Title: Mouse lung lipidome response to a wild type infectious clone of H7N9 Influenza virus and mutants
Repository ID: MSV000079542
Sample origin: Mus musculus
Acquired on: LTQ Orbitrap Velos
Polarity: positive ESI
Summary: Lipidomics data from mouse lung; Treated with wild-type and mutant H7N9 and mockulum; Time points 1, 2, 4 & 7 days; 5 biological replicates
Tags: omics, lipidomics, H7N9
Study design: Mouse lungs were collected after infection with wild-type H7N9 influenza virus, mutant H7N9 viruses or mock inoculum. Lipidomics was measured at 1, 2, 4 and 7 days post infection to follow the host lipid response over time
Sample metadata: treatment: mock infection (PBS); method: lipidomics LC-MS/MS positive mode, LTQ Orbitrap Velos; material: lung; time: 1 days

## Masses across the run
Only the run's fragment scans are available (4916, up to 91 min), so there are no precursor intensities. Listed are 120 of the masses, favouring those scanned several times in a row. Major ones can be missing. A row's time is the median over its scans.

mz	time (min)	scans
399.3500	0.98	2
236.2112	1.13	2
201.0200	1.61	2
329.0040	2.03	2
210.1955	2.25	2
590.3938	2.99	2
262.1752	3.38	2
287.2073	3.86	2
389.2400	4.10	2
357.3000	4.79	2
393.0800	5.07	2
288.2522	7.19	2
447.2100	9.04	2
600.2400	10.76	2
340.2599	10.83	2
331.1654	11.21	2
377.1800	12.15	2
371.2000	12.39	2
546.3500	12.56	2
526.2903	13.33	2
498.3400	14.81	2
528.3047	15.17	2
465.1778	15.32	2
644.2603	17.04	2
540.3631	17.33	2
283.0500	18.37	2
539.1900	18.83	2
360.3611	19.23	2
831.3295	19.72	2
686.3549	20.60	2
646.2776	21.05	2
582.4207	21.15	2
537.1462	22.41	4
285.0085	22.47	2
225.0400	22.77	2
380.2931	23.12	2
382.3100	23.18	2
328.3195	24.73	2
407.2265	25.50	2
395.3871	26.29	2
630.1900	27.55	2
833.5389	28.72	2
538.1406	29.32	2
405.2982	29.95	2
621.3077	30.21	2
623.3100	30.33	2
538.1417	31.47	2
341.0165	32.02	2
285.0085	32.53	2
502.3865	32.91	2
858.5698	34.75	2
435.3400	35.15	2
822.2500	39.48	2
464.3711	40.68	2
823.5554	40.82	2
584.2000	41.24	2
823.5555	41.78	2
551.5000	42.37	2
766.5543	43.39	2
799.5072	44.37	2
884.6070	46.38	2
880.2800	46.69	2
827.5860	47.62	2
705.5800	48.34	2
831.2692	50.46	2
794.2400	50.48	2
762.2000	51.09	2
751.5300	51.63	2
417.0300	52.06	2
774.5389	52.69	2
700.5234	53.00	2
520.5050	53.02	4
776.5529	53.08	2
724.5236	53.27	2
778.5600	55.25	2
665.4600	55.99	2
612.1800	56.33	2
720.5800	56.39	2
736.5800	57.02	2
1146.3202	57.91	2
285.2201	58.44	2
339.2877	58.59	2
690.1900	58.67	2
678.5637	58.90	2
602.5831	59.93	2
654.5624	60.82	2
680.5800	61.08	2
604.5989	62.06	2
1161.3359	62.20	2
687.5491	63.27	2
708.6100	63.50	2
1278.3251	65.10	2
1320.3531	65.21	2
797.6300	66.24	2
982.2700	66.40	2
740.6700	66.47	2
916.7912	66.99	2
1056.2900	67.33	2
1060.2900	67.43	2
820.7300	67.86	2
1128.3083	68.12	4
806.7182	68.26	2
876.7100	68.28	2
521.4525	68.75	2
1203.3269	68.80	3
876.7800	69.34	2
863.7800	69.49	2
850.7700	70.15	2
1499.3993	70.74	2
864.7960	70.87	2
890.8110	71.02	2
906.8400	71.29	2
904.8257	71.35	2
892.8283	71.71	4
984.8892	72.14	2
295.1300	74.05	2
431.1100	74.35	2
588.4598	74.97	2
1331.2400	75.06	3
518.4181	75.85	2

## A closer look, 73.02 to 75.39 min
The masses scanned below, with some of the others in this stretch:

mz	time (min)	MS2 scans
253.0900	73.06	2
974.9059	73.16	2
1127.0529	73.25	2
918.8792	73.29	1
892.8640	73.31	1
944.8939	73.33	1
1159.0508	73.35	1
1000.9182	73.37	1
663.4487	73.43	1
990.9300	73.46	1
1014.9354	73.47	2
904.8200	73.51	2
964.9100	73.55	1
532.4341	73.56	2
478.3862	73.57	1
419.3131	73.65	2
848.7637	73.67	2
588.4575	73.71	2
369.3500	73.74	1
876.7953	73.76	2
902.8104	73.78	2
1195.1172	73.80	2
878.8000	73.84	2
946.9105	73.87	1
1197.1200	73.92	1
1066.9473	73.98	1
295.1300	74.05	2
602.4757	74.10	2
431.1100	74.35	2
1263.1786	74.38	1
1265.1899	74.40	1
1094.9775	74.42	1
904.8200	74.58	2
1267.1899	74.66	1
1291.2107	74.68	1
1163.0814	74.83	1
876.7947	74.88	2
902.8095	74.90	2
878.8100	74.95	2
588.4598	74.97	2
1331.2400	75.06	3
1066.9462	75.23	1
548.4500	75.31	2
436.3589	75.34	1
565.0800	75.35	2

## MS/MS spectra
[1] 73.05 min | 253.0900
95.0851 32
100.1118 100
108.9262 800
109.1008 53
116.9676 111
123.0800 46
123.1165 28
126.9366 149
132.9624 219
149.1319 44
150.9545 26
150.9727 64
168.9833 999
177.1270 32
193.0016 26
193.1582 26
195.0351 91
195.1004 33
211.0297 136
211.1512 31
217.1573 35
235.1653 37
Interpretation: Fragments with one fitting formula: 109.1008 C8H13+.

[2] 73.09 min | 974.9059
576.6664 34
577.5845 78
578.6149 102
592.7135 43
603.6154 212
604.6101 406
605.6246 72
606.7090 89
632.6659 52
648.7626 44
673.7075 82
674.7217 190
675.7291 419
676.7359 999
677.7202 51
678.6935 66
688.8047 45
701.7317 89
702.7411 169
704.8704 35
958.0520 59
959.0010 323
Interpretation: The ion is C62H120NO6+. A better scan would help confirm this.

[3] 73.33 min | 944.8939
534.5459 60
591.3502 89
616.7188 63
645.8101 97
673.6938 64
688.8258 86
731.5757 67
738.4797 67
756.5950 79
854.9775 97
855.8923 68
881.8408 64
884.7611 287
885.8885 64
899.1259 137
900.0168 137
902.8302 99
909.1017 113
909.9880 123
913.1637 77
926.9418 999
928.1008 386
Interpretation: Tentative composition C61H118NO5+. A better scan would help confirm this.

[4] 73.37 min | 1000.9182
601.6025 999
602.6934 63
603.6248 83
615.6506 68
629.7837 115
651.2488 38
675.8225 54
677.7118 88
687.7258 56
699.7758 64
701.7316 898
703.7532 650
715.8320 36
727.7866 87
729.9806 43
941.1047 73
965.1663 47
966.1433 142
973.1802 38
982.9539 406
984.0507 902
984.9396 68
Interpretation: Tentative composition C64H122NO6+. A better scan would help confirm this.

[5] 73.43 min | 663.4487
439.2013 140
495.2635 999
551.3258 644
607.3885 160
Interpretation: Likely Tris(2,4-di-tert-butylphenyl)phosphate, CC(C)(C)c1ccc(OP(=O)(Oc2ccc(C(C)(C)C)cc2C(C)(C)C)Oc2ccc(C(C)(C)C)cc2C(C)(C)C)c(C(C)(C)C)c1 (C42H63O4P, [M+H]+). (p = 0.80). Likely class: Organic phosphoric acids and derivatives.
Fragment ions:
439.2013 = C26H32O4P+
495.2635 = C30H40O4P+
551.3258 = C34H48O4P+
607.3885 = C38H56O4P+ (C4H8 lost)
Candidates for C42H63O4P [M+H]+, with the chance of each:
Tris(2,4-di-tert-butylphenyl)phosphate, CC(C)(C)c1ccc(OP(=O)(Oc2ccc(C(C)(C)C)cc2C(C)(C)C)Oc2ccc(C(C)(C)C)cc2C(C)(C)C)c(C(C)(C)C)c1, p=0.80
tris(3,5-ditert-butylphenyl) phosphate, CC(C)(C)c1cc(OP(=O)(Oc2cc(C(C)(C)C)cc(C(C)(C)C)c2)Oc2cc(C(C)(C)C)cc(C(C)(C)C)c2)cc(C(C)(C)C)c1, p=0.04
not listed, p=0.16

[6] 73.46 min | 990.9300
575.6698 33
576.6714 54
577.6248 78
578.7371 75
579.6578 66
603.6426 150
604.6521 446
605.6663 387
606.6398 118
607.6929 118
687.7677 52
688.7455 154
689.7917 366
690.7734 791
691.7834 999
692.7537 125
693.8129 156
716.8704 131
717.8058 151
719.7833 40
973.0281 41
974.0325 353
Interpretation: Tentative composition C63H122NO6+. The selected precursor is its M+2 isotope peak.

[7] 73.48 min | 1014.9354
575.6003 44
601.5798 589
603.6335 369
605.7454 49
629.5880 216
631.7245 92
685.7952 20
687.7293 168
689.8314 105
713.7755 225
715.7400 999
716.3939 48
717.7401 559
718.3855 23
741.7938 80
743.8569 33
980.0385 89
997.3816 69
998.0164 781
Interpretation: Tentative composition C65H124NO6+.

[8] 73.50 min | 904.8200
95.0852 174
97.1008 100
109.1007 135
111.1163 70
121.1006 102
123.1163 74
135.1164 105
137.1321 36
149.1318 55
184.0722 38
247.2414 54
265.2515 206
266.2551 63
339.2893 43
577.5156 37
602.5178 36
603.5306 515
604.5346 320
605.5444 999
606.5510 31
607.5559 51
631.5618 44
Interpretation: Tentative composition C57H108NO6+. The selected precursor is its M+2 isotope peak. (p = 0.61)

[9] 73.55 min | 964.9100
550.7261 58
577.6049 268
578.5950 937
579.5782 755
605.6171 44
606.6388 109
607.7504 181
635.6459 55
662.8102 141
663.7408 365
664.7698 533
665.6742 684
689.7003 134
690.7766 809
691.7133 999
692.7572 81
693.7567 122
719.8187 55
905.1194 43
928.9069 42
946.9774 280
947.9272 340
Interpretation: Tentative composition C61H120NO6+. The selected precursor is its M+2 isotope peak.

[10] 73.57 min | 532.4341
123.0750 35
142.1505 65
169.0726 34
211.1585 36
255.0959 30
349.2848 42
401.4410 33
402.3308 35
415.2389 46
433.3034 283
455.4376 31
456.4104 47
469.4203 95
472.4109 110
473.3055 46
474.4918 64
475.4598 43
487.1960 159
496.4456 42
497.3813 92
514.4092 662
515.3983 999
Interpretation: Tentative composition C33H58NO4+. A better scan would help confirm this.

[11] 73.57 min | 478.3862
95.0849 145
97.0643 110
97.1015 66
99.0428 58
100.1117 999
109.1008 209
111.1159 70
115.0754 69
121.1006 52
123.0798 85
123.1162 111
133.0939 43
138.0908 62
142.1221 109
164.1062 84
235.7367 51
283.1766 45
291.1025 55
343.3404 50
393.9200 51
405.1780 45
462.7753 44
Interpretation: Ranked ion formulas (unconfirmed): C29H52NO4+, score 0.77. Assuming C29H52NO4+: assigned ions: 164.1062 C10H14NO+, 142.1221 C8H16NO+, 138.0908 C8H12NO+, 123.1162 C9H15+, 123.0798 C8H11O+, 121.1006 C9H13+, 115.0754 C6H11O2+, 111.1159 C8H15+, 109.1008 C8H13+, 100.1117 C6H14N+, 99.0428 C5H7O2+, 97.1015 C7H13+, 97.0643 C6H9O+, 95.0849 C7H11+.

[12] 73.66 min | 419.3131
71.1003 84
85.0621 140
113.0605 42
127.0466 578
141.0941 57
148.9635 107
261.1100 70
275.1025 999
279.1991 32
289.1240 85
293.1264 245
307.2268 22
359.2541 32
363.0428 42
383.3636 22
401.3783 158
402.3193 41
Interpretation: The ion is C26H43O4+. A better scan would help confirm this. Some main peaks are unassigned, so the spectrum may be mixed.

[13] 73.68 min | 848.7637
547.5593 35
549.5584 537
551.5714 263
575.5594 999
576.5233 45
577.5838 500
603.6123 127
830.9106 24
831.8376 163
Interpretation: Tentative composition C53H102NO6+. A better scan would help confirm this. (p = 0.73).
Fragment ions:
549.5584 = C37H73O2+
551.5714 = C37H75O2+

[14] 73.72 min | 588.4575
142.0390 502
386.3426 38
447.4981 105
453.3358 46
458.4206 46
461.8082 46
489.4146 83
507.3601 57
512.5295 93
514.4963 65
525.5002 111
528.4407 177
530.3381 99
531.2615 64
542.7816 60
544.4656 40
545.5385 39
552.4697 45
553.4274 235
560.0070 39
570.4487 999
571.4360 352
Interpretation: Tentative composition C36H62NO5+. (p = 0.52).
Fragment ions:
458.4206 = C27H56NO4+
528.4407 = C34H58NO3+ (C2H4O2 lost)
570.4487 = C36H60NO4+ (H2O lost)
571.4360 = C36H59O5+ (NH3 lost)

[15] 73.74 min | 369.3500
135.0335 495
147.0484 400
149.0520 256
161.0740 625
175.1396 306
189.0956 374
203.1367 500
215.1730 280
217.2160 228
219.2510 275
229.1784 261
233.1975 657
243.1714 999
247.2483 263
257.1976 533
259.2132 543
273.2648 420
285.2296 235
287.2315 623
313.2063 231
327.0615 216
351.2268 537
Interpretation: The ion is C27H45+. A better scan would help confirm this. Some main peaks are unassigned, so the spectrum may be mixed.

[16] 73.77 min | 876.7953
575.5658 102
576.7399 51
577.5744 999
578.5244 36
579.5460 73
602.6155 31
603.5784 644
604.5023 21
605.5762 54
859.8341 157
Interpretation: The ion is C55H106NO6+. A better scan would help confirm this. (p = 0.98)

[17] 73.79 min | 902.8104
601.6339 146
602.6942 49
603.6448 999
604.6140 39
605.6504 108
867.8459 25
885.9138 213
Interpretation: Tentative composition C57H108NO6+. A better scan would help confirm this.

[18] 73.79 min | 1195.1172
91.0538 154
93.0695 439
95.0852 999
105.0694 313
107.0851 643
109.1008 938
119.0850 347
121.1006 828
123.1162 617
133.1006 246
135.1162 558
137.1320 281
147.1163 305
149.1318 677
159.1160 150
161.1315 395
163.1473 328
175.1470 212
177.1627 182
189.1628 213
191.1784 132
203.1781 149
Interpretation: Fragments with one fitting formula: 163.1473 C12H19+, 161.1315 C12H17+, 159.1160 C12H15+, 149.1318 C11H17+, 147.1163 C11H15+, 137.1320 C10H17+, 135.1162 C10H15+, 133.1006 C10H13+, 123.1162 C9H15+, 121.1006 C9H13+, 119.0850 C9H11+, 109.1008 C8H13+, 107.0851 C8H11+, 105.0694 C8H9+, 95.0852 C7H11+, 93.0695 C7H9+, 91.0538 C7H7+. Often a marker: 91.0538 (benzyl or tropylium); isomers are possible.

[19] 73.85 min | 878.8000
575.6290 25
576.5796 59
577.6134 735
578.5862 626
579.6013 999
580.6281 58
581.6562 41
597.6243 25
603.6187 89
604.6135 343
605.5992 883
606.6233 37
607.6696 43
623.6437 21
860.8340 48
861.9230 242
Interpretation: Tentative composition C55H106NO6+. The selected precursor is its M+2 isotope peak.

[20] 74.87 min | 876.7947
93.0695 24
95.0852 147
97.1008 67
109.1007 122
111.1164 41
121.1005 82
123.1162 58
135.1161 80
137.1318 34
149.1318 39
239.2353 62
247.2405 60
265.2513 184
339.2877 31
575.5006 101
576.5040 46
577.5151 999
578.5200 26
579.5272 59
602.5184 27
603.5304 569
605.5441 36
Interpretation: Level 3: TG 52:2 | C55H102O6 | [M+NH4]+.
Fragment ions:
95.0852 = C7H11+
97.1008 = C7H13+
109.1007 = C8H13+
111.1164 = C8H15+
121.1005 = C9H13+
123.1162 = C9H15+
135.1161 = C10H15+
239.2353 = C16H31O+
247.2405 = C18H31+
265.2513 = C18H33O+
575.5006 = C37H67O4+
577.5151 = C37H69O4+
603.5304 = C39H71O4+

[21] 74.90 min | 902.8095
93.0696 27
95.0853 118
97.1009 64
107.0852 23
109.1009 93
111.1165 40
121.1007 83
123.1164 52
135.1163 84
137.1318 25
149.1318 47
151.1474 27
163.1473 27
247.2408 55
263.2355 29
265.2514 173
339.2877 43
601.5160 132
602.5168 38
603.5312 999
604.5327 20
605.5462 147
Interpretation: Level 3: TG 54:3 | C57H104O6 | [M+NH4]+.
Fragment ions:
95.0853 = C7H11+
97.1009 = C7H13+
109.1009 = C8H13+
121.1007 = C9H13+
123.1164 = C9H15+
135.1163 = C10H15+
149.1318 = C11H17+
247.2408 = C18H31+
265.2514 = C18H33O+
339.2877 = C21H39O3+
601.5160 = C39H69O4+
603.5312 = C39H71O4+
605.5462 = C39H73O4+

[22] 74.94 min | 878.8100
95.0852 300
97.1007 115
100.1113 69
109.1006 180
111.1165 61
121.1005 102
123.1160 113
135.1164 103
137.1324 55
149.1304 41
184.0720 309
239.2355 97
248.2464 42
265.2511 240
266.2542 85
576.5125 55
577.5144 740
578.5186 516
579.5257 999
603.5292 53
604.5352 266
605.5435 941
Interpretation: The ion is best explained as C55H108NO6+.
Fragment ions:
95.0852 = C7H11+
97.1007 = C7H13+
100.1113 = C6H14N+
109.1006 = C8H13+
111.1165 = C8H15+
121.1005 = C9H13+
123.1160 = C9H15+
135.1164 = C10H15+
137.1324 = C10H17+
239.2355 = C16H31O+
265.2511 = C18H33O+
577.5144 = C37H69O4+

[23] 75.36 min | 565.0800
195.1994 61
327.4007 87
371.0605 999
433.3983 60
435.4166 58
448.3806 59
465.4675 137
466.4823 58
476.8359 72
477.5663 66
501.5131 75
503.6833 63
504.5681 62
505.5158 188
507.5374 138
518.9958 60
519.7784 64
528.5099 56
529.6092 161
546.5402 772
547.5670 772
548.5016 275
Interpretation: [M+H]+ of C16H26N2O16P2; a weak lead is dTDP-D-glucose, Cc1cn(C2CC(O)C(COP(=O)(O)OP(=O)(O)OC3OC(CO)C(O)C(O)C3O)O2)c(=O)[nH]c1=O or something close to it. Some main peaks are unassigned, so the spectrum may be mixed.

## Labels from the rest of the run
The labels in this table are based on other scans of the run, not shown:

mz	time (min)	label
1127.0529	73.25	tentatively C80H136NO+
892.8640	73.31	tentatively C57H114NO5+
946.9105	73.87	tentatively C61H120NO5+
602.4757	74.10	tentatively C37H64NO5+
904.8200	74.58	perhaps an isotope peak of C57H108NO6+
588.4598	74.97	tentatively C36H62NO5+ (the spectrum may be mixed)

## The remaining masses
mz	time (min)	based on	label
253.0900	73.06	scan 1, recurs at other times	unassigned (perhaps background, or a peak's tail)
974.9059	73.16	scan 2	probably C62H120NO6+
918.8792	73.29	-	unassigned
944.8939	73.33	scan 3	tentatively C61H118NO5+
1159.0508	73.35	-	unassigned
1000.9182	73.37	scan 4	tentatively C64H122NO6+
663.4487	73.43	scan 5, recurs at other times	likely Tris(2,4-di-tert-butylphenyl)phosphate, C42H63O4P [M+H]+, usually a lab contaminant (perhaps background, or a peak's tail)
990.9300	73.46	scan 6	perhaps an isotope peak of C63H122NO6+
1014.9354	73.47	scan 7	tentatively C65H124NO6+
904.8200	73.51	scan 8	perhaps an isotope peak of C57H108NO6+
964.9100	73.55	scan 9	perhaps an isotope peak of C61H120NO6+
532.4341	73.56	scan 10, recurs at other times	tentatively C33H58NO4+ (perhaps background, or a peak's tail)
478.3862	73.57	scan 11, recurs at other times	unassigned (perhaps background, or a peak's tail)
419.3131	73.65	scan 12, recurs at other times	probably C26H43O4+ (the spectrum may be mixed) (perhaps background, or a peak's tail)
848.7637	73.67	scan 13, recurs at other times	tentatively C53H102NO6+ (perhaps background, or a peak's tail)
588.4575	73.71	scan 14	tentatively C36H62NO5+
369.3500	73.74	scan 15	probably C27H45+ (the spectrum may be mixed)
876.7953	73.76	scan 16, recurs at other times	probably C55H106NO6+ (perhaps background, or a peak's tail)
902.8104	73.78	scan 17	tentatively C57H108NO6+
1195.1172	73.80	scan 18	unassigned
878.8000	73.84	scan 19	perhaps an isotope peak of C55H106NO6+
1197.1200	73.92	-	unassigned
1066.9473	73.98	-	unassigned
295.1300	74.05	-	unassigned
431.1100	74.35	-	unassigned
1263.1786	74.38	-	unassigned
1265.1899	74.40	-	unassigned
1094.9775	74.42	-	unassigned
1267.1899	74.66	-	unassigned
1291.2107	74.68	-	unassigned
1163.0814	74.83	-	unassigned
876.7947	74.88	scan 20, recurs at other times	TG 52:2, C55H102O6 [M+NH4]+ (perhaps background, or a peak's tail)
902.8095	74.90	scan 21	TG 54:3, C57H104O6 [M+NH4]+
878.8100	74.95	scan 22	C55H108NO6+
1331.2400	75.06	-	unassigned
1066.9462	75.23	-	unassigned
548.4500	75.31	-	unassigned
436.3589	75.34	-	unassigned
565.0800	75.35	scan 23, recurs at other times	tentatively dTDP-D-glucose or an isomer, C16H26N2O16P2 [M+H]+ (the spectrum may be mixed) (perhaps background, or a peak's tail)